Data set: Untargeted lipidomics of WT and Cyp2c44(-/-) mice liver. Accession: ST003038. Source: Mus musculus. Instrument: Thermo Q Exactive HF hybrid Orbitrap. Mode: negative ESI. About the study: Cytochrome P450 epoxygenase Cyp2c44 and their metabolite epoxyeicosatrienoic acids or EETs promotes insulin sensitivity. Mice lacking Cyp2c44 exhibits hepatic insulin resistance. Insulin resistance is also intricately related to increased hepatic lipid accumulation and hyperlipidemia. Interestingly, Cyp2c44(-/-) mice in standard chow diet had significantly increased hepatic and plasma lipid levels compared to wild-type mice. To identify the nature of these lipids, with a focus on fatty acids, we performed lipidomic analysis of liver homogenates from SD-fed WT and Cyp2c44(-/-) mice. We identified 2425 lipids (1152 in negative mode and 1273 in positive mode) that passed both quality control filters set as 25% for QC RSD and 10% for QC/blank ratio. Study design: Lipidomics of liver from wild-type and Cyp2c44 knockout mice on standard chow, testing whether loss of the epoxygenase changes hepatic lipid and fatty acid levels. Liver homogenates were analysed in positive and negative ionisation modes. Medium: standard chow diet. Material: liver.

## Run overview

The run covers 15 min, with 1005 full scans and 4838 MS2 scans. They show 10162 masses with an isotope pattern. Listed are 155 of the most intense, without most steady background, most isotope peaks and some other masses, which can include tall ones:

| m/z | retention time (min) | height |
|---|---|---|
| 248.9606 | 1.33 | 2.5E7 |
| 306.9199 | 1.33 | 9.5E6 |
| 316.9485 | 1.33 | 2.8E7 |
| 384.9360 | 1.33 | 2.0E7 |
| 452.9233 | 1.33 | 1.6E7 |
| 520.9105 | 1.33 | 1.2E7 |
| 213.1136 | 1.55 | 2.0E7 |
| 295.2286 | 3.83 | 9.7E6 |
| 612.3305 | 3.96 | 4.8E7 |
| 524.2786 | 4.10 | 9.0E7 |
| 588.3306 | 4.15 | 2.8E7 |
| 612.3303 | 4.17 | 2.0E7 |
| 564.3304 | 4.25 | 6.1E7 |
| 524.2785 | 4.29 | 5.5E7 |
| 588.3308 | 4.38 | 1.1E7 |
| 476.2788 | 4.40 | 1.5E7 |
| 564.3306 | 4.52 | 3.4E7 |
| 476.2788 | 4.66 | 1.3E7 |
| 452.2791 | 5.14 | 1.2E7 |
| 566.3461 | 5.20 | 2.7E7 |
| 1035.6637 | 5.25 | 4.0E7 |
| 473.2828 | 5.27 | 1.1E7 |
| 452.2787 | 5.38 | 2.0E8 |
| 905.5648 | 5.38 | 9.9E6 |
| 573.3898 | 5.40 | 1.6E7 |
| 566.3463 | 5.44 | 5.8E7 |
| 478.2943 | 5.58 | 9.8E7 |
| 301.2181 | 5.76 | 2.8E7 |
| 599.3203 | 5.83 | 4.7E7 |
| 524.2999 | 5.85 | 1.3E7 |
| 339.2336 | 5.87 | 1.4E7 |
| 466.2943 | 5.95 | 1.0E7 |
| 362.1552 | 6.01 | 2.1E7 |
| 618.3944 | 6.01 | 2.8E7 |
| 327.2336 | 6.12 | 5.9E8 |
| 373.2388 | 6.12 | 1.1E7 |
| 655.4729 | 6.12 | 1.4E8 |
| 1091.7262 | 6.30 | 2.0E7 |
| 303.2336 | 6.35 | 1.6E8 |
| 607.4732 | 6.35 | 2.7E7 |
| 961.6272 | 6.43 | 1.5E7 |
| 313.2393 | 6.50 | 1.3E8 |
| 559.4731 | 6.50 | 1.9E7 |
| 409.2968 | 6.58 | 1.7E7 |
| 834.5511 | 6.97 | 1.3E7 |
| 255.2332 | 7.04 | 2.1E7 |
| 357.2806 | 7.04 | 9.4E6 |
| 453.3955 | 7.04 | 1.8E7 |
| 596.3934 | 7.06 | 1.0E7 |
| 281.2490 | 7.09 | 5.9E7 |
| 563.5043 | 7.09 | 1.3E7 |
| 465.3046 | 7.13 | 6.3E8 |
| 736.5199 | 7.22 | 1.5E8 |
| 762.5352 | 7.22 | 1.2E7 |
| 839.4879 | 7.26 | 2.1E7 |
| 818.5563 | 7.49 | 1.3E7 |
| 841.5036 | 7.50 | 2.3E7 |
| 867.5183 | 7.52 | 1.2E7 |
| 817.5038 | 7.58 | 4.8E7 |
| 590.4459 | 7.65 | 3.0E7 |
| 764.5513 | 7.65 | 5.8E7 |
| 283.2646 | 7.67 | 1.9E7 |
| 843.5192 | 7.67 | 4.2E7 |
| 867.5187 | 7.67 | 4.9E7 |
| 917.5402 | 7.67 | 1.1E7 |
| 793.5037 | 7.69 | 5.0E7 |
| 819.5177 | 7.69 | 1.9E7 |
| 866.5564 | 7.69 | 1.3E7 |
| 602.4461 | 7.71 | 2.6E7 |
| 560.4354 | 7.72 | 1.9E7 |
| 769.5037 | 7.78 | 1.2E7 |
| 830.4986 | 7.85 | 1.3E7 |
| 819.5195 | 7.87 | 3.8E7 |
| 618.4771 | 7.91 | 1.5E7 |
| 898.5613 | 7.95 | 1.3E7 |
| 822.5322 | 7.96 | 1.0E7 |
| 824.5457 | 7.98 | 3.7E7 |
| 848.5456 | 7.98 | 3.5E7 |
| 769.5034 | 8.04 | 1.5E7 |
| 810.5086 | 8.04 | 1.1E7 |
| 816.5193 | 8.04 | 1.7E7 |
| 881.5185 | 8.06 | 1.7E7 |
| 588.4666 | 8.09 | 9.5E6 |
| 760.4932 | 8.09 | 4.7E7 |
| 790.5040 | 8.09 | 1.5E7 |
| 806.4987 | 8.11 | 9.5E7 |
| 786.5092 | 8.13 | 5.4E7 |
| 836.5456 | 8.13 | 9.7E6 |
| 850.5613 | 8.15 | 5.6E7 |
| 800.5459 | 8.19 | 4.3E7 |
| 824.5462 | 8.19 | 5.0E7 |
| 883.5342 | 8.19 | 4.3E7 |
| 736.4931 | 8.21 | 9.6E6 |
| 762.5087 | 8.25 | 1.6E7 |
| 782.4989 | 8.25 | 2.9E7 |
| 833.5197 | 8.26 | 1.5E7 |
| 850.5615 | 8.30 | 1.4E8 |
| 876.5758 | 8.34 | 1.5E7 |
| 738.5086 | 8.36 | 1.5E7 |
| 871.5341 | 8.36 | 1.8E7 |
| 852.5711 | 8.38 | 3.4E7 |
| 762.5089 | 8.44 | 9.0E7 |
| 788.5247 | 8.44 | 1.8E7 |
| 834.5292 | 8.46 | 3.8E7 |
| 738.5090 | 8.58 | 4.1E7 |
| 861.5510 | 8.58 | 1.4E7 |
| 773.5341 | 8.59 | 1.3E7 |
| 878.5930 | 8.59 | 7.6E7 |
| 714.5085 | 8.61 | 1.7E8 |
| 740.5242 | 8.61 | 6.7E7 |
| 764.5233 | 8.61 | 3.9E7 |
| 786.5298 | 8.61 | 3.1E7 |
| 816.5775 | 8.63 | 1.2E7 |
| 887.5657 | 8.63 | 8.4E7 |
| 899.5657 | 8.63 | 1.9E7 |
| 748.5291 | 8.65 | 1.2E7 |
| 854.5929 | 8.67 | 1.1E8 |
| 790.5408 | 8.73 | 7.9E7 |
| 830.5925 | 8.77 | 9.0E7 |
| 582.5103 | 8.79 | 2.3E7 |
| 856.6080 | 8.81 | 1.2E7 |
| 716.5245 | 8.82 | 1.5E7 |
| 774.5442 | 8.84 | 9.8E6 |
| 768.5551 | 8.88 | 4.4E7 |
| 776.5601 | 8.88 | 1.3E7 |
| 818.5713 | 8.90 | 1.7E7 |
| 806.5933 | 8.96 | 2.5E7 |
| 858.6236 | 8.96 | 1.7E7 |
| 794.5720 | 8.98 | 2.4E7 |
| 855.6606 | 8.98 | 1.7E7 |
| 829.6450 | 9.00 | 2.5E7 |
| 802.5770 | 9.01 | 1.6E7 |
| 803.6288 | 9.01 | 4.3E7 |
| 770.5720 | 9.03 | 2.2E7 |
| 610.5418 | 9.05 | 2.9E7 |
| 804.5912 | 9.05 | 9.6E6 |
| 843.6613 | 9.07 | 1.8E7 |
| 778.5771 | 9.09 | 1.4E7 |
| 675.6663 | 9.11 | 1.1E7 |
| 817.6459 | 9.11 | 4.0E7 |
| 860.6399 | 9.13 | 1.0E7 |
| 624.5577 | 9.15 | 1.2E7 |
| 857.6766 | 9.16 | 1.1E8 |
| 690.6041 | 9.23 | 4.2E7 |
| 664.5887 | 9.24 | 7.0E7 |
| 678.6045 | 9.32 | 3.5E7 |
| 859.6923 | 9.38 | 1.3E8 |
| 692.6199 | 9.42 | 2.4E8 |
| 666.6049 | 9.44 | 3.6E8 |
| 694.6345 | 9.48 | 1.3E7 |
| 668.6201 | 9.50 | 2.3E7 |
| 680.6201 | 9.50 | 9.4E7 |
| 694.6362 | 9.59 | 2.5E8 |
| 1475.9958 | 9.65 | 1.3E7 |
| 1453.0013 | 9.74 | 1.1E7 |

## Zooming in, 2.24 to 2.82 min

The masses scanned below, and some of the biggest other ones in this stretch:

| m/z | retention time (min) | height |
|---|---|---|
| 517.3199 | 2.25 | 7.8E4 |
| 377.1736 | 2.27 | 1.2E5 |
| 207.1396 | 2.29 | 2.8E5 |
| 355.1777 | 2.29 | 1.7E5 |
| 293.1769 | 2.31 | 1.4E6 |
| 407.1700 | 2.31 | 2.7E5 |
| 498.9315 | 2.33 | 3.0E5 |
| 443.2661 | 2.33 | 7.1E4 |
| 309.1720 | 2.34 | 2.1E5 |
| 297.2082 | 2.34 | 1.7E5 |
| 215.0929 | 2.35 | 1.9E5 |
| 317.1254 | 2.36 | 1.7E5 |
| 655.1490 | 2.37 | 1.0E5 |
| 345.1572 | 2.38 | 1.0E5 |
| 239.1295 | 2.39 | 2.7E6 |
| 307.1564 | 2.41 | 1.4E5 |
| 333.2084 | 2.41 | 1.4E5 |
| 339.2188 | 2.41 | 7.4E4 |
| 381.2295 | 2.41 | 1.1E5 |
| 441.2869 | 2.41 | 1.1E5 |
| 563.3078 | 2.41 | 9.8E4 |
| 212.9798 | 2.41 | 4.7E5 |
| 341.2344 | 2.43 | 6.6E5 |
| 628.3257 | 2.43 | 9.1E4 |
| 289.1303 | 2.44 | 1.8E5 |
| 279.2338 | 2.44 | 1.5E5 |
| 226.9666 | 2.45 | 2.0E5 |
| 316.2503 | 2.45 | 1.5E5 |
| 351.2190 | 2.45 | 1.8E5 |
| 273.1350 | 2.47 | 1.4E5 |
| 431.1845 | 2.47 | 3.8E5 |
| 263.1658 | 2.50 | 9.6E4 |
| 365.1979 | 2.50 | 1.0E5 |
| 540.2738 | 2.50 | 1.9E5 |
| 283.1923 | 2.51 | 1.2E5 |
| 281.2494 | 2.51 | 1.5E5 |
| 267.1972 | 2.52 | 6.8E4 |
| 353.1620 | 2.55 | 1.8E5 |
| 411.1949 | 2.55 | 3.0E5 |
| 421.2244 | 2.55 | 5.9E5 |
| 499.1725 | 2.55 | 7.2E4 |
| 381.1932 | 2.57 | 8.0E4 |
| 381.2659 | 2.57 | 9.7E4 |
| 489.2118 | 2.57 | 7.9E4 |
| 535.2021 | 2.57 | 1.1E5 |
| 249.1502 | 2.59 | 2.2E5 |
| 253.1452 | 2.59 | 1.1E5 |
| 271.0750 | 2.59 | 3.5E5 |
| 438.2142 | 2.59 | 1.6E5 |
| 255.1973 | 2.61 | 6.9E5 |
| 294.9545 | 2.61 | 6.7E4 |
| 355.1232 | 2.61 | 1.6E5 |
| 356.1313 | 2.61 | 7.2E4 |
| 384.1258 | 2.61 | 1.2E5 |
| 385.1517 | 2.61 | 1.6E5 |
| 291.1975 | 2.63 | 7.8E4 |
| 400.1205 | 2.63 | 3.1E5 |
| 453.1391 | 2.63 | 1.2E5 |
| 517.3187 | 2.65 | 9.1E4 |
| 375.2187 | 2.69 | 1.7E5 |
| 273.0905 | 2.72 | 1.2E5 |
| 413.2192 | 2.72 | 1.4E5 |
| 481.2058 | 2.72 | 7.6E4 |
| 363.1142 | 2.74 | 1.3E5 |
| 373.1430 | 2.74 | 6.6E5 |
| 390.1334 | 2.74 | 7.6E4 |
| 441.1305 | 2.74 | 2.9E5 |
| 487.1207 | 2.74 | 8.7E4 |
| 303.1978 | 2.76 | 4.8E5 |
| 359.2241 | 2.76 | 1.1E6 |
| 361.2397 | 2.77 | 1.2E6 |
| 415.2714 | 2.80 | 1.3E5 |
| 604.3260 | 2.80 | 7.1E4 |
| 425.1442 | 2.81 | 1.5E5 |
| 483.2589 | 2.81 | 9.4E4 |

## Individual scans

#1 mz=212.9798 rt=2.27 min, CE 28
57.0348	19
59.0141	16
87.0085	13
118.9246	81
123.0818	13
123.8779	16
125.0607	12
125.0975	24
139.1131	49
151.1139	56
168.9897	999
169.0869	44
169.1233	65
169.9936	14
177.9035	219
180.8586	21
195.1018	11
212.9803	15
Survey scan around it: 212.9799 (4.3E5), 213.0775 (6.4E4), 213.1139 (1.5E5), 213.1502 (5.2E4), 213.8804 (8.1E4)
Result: [M-H]- of C4HF7O2; probably PFBA, O=C(O)C(F)(F)C(F)(F)C(F)(F)F or a near isomer. Likely class: Alkyl halides.
Peaks: m/z 168.9897 C3F7- (loss of CO2) | m/z 212.9803 precursor
Ranked candidates for C4HF7O2 [M-H]-: PFBA, O=C(O)C(F)(F)C(F)(F)C(F)(F)F 48% | not listed 52%

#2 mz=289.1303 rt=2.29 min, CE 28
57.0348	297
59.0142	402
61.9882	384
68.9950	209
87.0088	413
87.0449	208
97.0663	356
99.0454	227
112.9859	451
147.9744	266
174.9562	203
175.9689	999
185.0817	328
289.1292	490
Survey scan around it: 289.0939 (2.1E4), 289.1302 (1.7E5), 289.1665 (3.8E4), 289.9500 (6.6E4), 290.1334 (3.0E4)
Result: Ion formula probably C13H21O7-. This ion alone may not settle the call.

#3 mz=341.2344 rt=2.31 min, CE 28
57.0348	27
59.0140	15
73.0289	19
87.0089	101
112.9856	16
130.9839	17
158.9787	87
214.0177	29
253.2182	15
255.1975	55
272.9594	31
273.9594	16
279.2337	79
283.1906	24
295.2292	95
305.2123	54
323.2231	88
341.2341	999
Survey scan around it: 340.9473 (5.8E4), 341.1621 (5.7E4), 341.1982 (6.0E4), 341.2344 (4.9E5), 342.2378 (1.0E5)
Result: Ion formula probably C19H33O5-.
Peaks: m/z 57.0348 C3H5O- | m/z 59.0140 C2H3O2- | m/z 73.0289 C3H5O2- | m/z 87.0089 C3H3O3- | m/z 253.2182 C16H29O2- (loss of C3H4O3) | m/z 255.1975 C15H27O3- (loss of C4H6O2) | m/z 279.2337 C18H31O2- (loss of CH2O3) | m/z 295.2292 C18H31O3- (loss of CH2O2) | m/z 305.2123 C19H29O3- (loss of 2 H2O) | m/z 323.2231 C19H31O4- (loss of H2O) | m/z 341.2341 precursor

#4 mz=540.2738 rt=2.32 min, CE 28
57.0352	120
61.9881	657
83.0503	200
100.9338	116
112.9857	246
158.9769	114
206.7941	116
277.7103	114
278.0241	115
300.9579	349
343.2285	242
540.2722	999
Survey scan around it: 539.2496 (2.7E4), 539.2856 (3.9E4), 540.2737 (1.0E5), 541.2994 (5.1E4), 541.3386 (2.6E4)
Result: Ion formula C27H43NO8P-; adduct and structure open. Likely class: Glycerophospholipids. A better scan would help confirm this.
Peaks: m/z 57.0352 C3H5O- | m/z 83.0503 C5H7O- | m/z 343.2285 C22H31O3- | m/z 540.2722 precursor

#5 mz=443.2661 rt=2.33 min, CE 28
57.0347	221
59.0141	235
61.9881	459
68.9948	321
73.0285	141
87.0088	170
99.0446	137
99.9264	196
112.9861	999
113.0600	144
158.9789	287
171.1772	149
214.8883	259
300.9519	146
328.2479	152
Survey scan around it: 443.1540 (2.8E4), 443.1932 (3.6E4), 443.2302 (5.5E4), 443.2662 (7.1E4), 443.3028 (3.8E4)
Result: Ion formula probably C23H39O8-. This ion alone may not settle the call. Much of the strong signal is not assigned to this ion. The spectrum may be mixed.

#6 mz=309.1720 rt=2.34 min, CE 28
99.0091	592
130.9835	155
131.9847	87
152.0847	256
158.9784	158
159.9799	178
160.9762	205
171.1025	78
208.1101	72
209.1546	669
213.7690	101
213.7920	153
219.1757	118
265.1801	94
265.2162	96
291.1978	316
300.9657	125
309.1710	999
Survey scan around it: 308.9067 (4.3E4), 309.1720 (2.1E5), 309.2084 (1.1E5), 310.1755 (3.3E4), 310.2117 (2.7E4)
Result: Ion formula probably C17H25O5-.

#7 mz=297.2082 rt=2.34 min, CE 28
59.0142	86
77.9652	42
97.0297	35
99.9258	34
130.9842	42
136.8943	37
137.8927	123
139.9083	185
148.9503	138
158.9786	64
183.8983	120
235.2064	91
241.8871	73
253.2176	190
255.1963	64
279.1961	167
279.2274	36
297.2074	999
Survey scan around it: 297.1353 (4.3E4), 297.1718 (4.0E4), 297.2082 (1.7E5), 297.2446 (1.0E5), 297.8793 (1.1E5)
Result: Ion formula probably C17H29O4-. The spectrum may be mixed.

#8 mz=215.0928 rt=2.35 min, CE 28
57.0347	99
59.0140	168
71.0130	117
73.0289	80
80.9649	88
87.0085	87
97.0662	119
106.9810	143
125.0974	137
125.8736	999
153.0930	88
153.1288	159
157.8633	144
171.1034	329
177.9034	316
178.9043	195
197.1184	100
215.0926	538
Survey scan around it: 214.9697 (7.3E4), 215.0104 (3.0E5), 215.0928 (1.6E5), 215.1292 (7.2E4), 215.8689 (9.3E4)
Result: Ion formula probably C10H15O5-. The spectrum may be mixed.

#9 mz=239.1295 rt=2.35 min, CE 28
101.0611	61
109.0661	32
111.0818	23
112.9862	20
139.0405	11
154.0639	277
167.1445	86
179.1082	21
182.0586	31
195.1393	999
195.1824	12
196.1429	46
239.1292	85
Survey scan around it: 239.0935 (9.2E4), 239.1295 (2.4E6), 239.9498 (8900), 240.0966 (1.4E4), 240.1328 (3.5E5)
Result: Ion formula C13H19O4-; adduct and structure open.
Peaks: m/z 101.0611 C5H9O2- | m/z 154.0639 C8H10O3-• | m/z 167.1445 C11H19O- (loss of C2O3) | m/z 195.1393 C12H19O2- (loss of CO2) | m/z 239.1292 precursor

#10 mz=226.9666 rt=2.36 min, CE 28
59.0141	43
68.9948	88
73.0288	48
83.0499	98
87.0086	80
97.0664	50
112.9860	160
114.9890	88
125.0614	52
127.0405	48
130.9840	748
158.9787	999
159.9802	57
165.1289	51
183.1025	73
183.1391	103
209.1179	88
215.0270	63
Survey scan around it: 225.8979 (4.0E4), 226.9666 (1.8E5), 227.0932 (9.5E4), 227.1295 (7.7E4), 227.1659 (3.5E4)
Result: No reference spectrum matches. No confident formula. The spectrum may be mixed.

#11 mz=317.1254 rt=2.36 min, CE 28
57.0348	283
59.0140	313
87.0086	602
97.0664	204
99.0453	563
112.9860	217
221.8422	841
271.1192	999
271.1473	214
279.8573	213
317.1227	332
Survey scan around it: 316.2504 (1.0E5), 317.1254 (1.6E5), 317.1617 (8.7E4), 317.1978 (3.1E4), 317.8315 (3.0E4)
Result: Ion formula C14H21O8-; adduct and structure open. A better scan would help confirm this. The spectrum may be mixed.
Peaks: m/z 57.0348 C3H5O- | m/z 59.0140 C2H3O2- | m/z 87.0086 C3H3O3- | m/z 97.0664 C6H9O- | m/z 99.0453 C5H7O2- | m/z 271.1192 C13H19O6- (loss of CH2O2) | m/z 317.1227 precursor

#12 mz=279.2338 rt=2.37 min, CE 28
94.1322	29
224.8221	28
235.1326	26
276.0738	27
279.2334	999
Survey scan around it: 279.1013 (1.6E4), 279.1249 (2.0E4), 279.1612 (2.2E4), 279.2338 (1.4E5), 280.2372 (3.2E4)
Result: Ion formula probably C18H31O2-.

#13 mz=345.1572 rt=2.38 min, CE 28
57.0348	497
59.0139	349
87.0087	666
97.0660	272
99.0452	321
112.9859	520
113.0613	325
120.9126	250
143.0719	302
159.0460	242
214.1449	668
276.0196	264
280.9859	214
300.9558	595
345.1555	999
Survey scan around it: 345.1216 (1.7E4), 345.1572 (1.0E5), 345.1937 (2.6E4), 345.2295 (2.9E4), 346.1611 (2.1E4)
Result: Reads as magnesium adduct ion (MgC15H28NO4Cl-).

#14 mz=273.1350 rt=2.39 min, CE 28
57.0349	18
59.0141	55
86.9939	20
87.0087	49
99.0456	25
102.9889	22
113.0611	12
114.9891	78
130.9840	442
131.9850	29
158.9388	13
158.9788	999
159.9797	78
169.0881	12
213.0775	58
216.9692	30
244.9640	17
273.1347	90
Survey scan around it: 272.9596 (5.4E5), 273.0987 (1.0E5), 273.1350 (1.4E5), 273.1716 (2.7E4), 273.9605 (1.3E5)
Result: Ion formula probably C13H21O6-. This spectrum alone may not be enough to confirm it. Much of the strong signal is not assigned to this ion. The spectrum may be mixed.

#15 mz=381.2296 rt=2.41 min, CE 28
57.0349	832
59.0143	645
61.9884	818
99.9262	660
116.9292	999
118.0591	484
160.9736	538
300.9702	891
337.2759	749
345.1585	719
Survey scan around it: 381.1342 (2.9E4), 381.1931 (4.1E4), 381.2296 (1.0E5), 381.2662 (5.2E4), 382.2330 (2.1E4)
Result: Ion formula probably C21H33O6-. This ion alone may not settle the call. The spectrum may be mixed.

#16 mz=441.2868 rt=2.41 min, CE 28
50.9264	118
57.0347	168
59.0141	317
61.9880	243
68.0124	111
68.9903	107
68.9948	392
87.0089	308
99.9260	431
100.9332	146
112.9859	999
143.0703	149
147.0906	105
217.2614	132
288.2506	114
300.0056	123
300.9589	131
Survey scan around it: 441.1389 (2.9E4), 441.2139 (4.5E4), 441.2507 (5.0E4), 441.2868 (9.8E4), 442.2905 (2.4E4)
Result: Ion formula probably C24H41O7-. This ion alone may not settle the call. Much of the strong signal is not assigned to this ion. The spectrum may be mixed.

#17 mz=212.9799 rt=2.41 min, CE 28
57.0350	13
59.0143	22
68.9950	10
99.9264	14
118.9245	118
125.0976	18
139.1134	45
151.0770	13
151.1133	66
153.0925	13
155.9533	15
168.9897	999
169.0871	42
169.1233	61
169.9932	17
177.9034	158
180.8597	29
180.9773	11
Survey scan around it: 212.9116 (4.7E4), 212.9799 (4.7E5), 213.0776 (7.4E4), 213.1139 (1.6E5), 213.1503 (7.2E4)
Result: [M-H]- of C4HF7O2; probably PFBA, O=C(O)C(F)(F)C(F)(F)C(F)(F)F or a near isomer. Likely class: Alkyl halides.
Peaks: m/z 168.9897 C3F7- (loss of CO2)
Ranked candidates for C4HF7O2 [M-H]-: PFBA, O=C(O)C(F)(F)C(F)(F)C(F)(F)F 48% | not listed 52%

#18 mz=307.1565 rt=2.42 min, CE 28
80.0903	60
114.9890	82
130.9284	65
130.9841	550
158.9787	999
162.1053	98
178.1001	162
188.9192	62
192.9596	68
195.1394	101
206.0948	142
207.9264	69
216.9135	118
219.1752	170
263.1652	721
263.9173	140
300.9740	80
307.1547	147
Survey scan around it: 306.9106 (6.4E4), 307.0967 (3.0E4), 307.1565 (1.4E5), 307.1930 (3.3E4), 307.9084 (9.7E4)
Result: Ion formula probably C17H23O5-. Much of the strong signal is not assigned to this ion. The spectrum may be mixed.

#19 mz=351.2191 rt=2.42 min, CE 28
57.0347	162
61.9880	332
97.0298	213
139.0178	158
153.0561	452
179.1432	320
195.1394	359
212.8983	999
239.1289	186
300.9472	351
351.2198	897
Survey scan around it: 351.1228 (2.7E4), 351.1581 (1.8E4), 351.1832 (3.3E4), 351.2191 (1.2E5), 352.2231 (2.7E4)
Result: Ion formula probably C20H31O5-. This ion alone may not settle the call.

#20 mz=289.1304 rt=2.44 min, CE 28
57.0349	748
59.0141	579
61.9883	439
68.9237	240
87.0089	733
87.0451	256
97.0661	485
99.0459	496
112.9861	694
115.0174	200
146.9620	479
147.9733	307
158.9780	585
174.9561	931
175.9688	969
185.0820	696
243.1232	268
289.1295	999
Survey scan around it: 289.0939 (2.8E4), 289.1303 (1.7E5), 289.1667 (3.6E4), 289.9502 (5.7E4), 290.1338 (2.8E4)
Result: Reads as magnesium adduct ion (MgC12H24NO3Cl-).

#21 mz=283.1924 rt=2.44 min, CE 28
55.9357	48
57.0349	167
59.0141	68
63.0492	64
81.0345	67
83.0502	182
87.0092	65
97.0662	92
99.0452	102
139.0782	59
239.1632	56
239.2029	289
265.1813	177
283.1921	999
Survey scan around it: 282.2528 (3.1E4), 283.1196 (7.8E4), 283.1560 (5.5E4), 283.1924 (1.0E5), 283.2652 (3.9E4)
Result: Ion C16H27O4-, likely [M-H]- of C16H28O4; structure open. The spectrum may be mixed.
Peaks: m/z 57.0349 C3H5O- | m/z 59.0141 C2H3O2- | m/z 81.0345 C5H5O- | m/z 83.0502 C5H7O- | m/z 87.0092 C3H3O3- | m/z 97.0662 C6H9O- | m/z 99.0452 C5H7O2- | m/z 239.2029 C15H27O2- (loss of CO2) | m/z 265.1813 C16H25O3- (loss of H2O) | m/z 283.1921 precursor

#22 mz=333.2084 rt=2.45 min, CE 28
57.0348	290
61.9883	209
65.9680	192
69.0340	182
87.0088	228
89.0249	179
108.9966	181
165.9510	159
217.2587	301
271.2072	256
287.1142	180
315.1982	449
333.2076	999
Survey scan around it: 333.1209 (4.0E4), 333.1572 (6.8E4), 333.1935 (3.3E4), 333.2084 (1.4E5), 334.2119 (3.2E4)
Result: Ion formula probably C20H29O4-. The spectrum may be mixed.
Peaks: m/z 57.0348 C3H5O- | m/z 69.0340 C4H5O- | m/z 87.0088 C3H3O3- | m/z 89.0249 C3H5O3- | m/z 271.2072 C19H27O- (loss of CH2O3) | m/z 315.1982 C20H27O3- (loss of H2O) | m/z 333.2076 precursor

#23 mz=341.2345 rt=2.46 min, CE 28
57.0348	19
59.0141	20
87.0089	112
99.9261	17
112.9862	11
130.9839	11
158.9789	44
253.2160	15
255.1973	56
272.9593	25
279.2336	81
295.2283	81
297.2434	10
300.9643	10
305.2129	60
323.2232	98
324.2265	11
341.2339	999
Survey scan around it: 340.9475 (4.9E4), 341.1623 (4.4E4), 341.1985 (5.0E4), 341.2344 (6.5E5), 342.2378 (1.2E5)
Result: Ion formula probably C19H33O5-.
Peaks: m/z 57.0348 C3H5O- | m/z 59.0141 C2H3O2- | m/z 87.0089 C3H3O3- | m/z 255.1973 C15H27O3- (loss of C4H6O2) | m/z 279.2336 C18H31O2- (loss of CH2O3) | m/z 295.2283 C18H31O3- (loss of CH2O2) | m/z 297.2434 C18H33O3- (loss of CO2) | m/z 305.2129 C19H29O3- (loss of 2 H2O) | m/z 323.2232 C19H31O4- (loss of H2O) | m/z 341.2339 precursor

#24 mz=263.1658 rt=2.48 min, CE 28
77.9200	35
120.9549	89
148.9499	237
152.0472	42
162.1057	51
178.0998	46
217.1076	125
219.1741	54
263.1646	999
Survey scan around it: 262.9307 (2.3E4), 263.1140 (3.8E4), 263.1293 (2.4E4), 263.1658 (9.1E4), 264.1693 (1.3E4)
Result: Ion formula probably C16H23O3-. A better scan would help confirm this. The spectrum may be mixed.

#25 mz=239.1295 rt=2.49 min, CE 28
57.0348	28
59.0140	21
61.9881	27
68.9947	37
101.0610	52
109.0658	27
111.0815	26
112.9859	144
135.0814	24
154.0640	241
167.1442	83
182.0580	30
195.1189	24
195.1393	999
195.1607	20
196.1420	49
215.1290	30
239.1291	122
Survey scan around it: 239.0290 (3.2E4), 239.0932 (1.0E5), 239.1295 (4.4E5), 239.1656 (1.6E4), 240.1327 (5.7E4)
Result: Ion formula C13H19O4-; adduct and structure open.
Peaks: m/z 101.0610 C5H9O2- | m/z 154.0640 C8H10O3-• | m/z 167.1442 C11H19O- (loss of C2O3) | m/z 195.1393 C12H19O2- (loss of CO2) | m/z 239.1291 precursor

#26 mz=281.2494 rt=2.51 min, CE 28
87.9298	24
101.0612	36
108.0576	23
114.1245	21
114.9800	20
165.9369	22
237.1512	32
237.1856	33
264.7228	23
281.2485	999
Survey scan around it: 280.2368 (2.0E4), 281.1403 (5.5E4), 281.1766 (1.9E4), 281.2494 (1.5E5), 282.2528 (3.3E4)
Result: A weak lead: FA 18:1, C18H34O2, [M-H]-.

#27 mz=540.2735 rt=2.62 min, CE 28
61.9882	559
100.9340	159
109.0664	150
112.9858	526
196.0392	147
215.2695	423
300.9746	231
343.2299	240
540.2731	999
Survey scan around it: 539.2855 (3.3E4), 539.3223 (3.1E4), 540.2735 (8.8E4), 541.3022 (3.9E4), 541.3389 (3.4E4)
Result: Ion formula C27H43NO8P-; adduct and structure open. A better scan would help confirm this.

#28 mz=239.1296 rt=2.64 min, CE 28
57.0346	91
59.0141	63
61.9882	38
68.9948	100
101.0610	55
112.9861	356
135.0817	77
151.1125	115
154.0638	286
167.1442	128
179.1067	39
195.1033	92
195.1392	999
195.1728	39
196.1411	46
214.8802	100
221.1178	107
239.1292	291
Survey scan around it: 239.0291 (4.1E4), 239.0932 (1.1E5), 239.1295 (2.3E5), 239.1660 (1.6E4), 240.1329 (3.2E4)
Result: Ion formula probably C13H19O4-.
Peaks: m/z 57.0346 C3H5O- | m/z 59.0141 C2H3O2- | m/z 101.0610 C5H9O2- | m/z 135.0817 C9H11O- | m/z 151.1125 C10H15O- (loss of C3H4O3) | m/z 154.0638 C8H10O3-• | m/z 167.1442 C11H19O- (loss of C2O3) | m/z 195.1033 C11H15O3- (loss of C2H4O) | m/z 195.1392 C12H19O2- (loss of CO2) | m/z 221.1178 C13H17O3- (loss of H2O) | m/z 239.1292 precursor

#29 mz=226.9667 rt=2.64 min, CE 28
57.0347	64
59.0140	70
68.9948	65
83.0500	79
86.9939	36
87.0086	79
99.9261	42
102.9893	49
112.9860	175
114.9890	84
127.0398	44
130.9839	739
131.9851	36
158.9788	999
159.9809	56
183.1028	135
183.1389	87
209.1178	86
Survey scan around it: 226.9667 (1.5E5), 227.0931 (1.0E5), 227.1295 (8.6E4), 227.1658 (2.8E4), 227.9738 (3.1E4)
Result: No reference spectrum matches. No confident formula. The spectrum may be mixed.

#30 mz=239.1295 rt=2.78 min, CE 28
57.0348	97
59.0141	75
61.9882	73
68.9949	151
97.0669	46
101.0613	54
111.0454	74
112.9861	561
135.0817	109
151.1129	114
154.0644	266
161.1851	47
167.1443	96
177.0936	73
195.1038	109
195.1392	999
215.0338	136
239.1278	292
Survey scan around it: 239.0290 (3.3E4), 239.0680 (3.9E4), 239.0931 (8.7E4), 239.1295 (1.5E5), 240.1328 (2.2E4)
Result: Ion formula probably C13H19O4-. The spectrum may be mixed.
Peaks: m/z 57.0348 C3H5O- | m/z 59.0141 C2H3O2- | m/z 97.0669 C6H9O- | m/z 101.0613 C5H9O2- | m/z 111.0454 C6H7O2- | m/z 135.0817 C9H11O- | m/z 151.1129 C10H15O- (loss of C3H4O3) | m/z 154.0644 C8H10O3-• | m/z 167.1443 C11H19O- (loss of C2O3) | m/z 195.1038 C11H15O3- (loss of C2H4O) | m/z 195.1392 C12H19O2- (loss of CO2) | m/z 239.1278 precursor

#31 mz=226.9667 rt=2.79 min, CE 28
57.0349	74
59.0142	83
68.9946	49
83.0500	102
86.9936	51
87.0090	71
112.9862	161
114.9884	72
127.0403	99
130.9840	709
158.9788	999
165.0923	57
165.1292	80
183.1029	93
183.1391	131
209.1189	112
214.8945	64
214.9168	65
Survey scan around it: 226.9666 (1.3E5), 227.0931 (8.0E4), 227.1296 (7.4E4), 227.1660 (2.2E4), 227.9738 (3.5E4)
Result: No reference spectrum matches. No confident formula. The spectrum may be mixed.

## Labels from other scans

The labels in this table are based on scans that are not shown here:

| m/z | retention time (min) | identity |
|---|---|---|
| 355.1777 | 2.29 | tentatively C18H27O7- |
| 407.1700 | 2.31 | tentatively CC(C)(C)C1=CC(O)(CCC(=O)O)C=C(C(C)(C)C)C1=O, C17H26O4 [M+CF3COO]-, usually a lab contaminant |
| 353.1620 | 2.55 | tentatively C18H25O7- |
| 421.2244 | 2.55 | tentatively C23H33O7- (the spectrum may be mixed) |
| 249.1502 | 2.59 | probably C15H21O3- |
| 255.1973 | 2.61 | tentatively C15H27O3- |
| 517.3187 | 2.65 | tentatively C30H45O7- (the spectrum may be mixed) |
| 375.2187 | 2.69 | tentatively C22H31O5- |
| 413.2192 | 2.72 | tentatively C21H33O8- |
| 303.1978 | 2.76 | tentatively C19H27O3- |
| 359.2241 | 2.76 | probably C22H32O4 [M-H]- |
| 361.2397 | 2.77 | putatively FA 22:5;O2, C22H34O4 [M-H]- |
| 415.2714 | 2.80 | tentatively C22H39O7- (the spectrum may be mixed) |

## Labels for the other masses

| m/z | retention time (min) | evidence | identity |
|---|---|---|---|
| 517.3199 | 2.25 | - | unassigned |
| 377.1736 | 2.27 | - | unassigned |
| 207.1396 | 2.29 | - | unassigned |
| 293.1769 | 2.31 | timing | probably [M-H]- of the molecule that gives 407.1700 (tentatively CC(C)(C)C1=CC(O)(CCC(=O)O)C=C(C(C)(C)C)C1=O), usually a lab contaminant |
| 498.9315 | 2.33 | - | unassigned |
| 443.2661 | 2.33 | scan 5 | tentatively C23H39O8- (the spectrum may be mixed) |
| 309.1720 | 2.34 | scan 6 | tentatively C17H25O5- |
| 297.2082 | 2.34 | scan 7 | tentatively C17H29O4- (the spectrum may be mixed) |
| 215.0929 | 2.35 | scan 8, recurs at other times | tentatively C10H15O5- (the spectrum may be mixed) (perhaps background, or a peak's tail) |
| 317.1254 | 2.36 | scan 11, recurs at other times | probably C14H21O8- (the spectrum may be mixed) (perhaps background, or a peak's tail) |
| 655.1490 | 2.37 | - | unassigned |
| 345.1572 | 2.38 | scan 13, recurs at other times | probably a magnesium adduct ion (perhaps background, or a peak's tail) |
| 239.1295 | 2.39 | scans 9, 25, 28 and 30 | C13H19O4- |
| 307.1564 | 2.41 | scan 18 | tentatively C17H23O5- (the spectrum may be mixed) |
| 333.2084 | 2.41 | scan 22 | tentatively C20H29O4- (the spectrum may be mixed) |
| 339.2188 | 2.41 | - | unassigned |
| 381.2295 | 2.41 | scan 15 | tentatively C21H33O6- (the spectrum may be mixed) |
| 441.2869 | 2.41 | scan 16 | tentatively C24H41O7- (the spectrum may be mixed) |
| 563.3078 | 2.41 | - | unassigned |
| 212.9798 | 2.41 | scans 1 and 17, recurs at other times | likely PFBA or an isomer, C4HF7O2 [M-H]-, usually a lab contaminant (perhaps background, or a peak's tail) |
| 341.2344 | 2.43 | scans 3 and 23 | tentatively C19H33O5- |
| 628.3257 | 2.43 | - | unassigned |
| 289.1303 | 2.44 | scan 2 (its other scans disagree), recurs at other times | tentatively C13H21O7- (perhaps background, or a peak's tail) |
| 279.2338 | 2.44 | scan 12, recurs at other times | tentatively C18H31O2- (perhaps background, or a peak's tail) |
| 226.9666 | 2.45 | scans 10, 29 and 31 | unassigned |
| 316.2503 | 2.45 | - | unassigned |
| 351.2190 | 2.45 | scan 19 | tentatively C20H31O5- |
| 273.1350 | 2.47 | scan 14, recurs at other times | tentatively C13H21O6- (the spectrum may be mixed) (perhaps background, or a peak's tail) |
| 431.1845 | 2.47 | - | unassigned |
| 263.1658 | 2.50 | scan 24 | tentatively C16H23O3- (the spectrum may be mixed) |
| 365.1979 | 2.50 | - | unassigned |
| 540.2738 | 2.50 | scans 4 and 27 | probably C27H43NO8P- |
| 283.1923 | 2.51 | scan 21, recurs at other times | probably C16H28O4 [M-H]- (the spectrum may be mixed) (perhaps background, or a peak's tail) |
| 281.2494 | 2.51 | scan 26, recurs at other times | tentatively FA 18:1, C18H34O2 [M-H]- (perhaps background, or a peak's tail) |
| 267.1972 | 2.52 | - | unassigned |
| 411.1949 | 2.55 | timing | probably [M+Cl]- of the molecule that gives 421.2244 (tentatively C22H32O5) |
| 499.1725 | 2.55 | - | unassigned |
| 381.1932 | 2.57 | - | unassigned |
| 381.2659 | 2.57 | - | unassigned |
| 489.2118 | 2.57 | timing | probably [M+HCOO+HCOONa]- of the molecule that gives 421.2244 (tentatively C22H32O5) |
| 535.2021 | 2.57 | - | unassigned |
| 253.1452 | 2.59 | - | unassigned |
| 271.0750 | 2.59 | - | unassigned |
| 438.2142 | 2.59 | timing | probably [M+NO3]- of the molecule that gives 421.2244 (tentatively C22H32O5) |
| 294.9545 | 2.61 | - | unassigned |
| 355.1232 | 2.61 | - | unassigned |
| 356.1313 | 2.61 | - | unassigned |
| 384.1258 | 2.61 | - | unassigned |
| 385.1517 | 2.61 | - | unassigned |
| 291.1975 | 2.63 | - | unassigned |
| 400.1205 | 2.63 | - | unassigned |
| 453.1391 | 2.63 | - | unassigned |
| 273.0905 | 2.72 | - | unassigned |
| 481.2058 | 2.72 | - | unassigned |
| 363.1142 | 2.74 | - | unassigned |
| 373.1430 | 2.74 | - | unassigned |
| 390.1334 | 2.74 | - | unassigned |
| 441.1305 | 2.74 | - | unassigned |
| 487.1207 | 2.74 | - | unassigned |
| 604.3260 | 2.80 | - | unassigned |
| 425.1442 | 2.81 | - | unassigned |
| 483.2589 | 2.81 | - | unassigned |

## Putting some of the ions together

- At 2.31 min, 2 masses probably come from one molecule, tentatively CC(C)(C)C1=CC(O)(CCC(=O)O)C=C(C(C)(C)C)C1=O (C17H26O4), usually a lab contaminant: 407.1700 [M+CF3COO]- and 293.1769 [M-H]-.
- At 2.55 min, 4 masses probably come from one molecule, C22H32O5: 421.2244 [M+HCOO]-, 411.1949 [M+Cl]-, 438.2142 [M+NO3]- and 489.2118 [M+HCOO+HCOONa]-.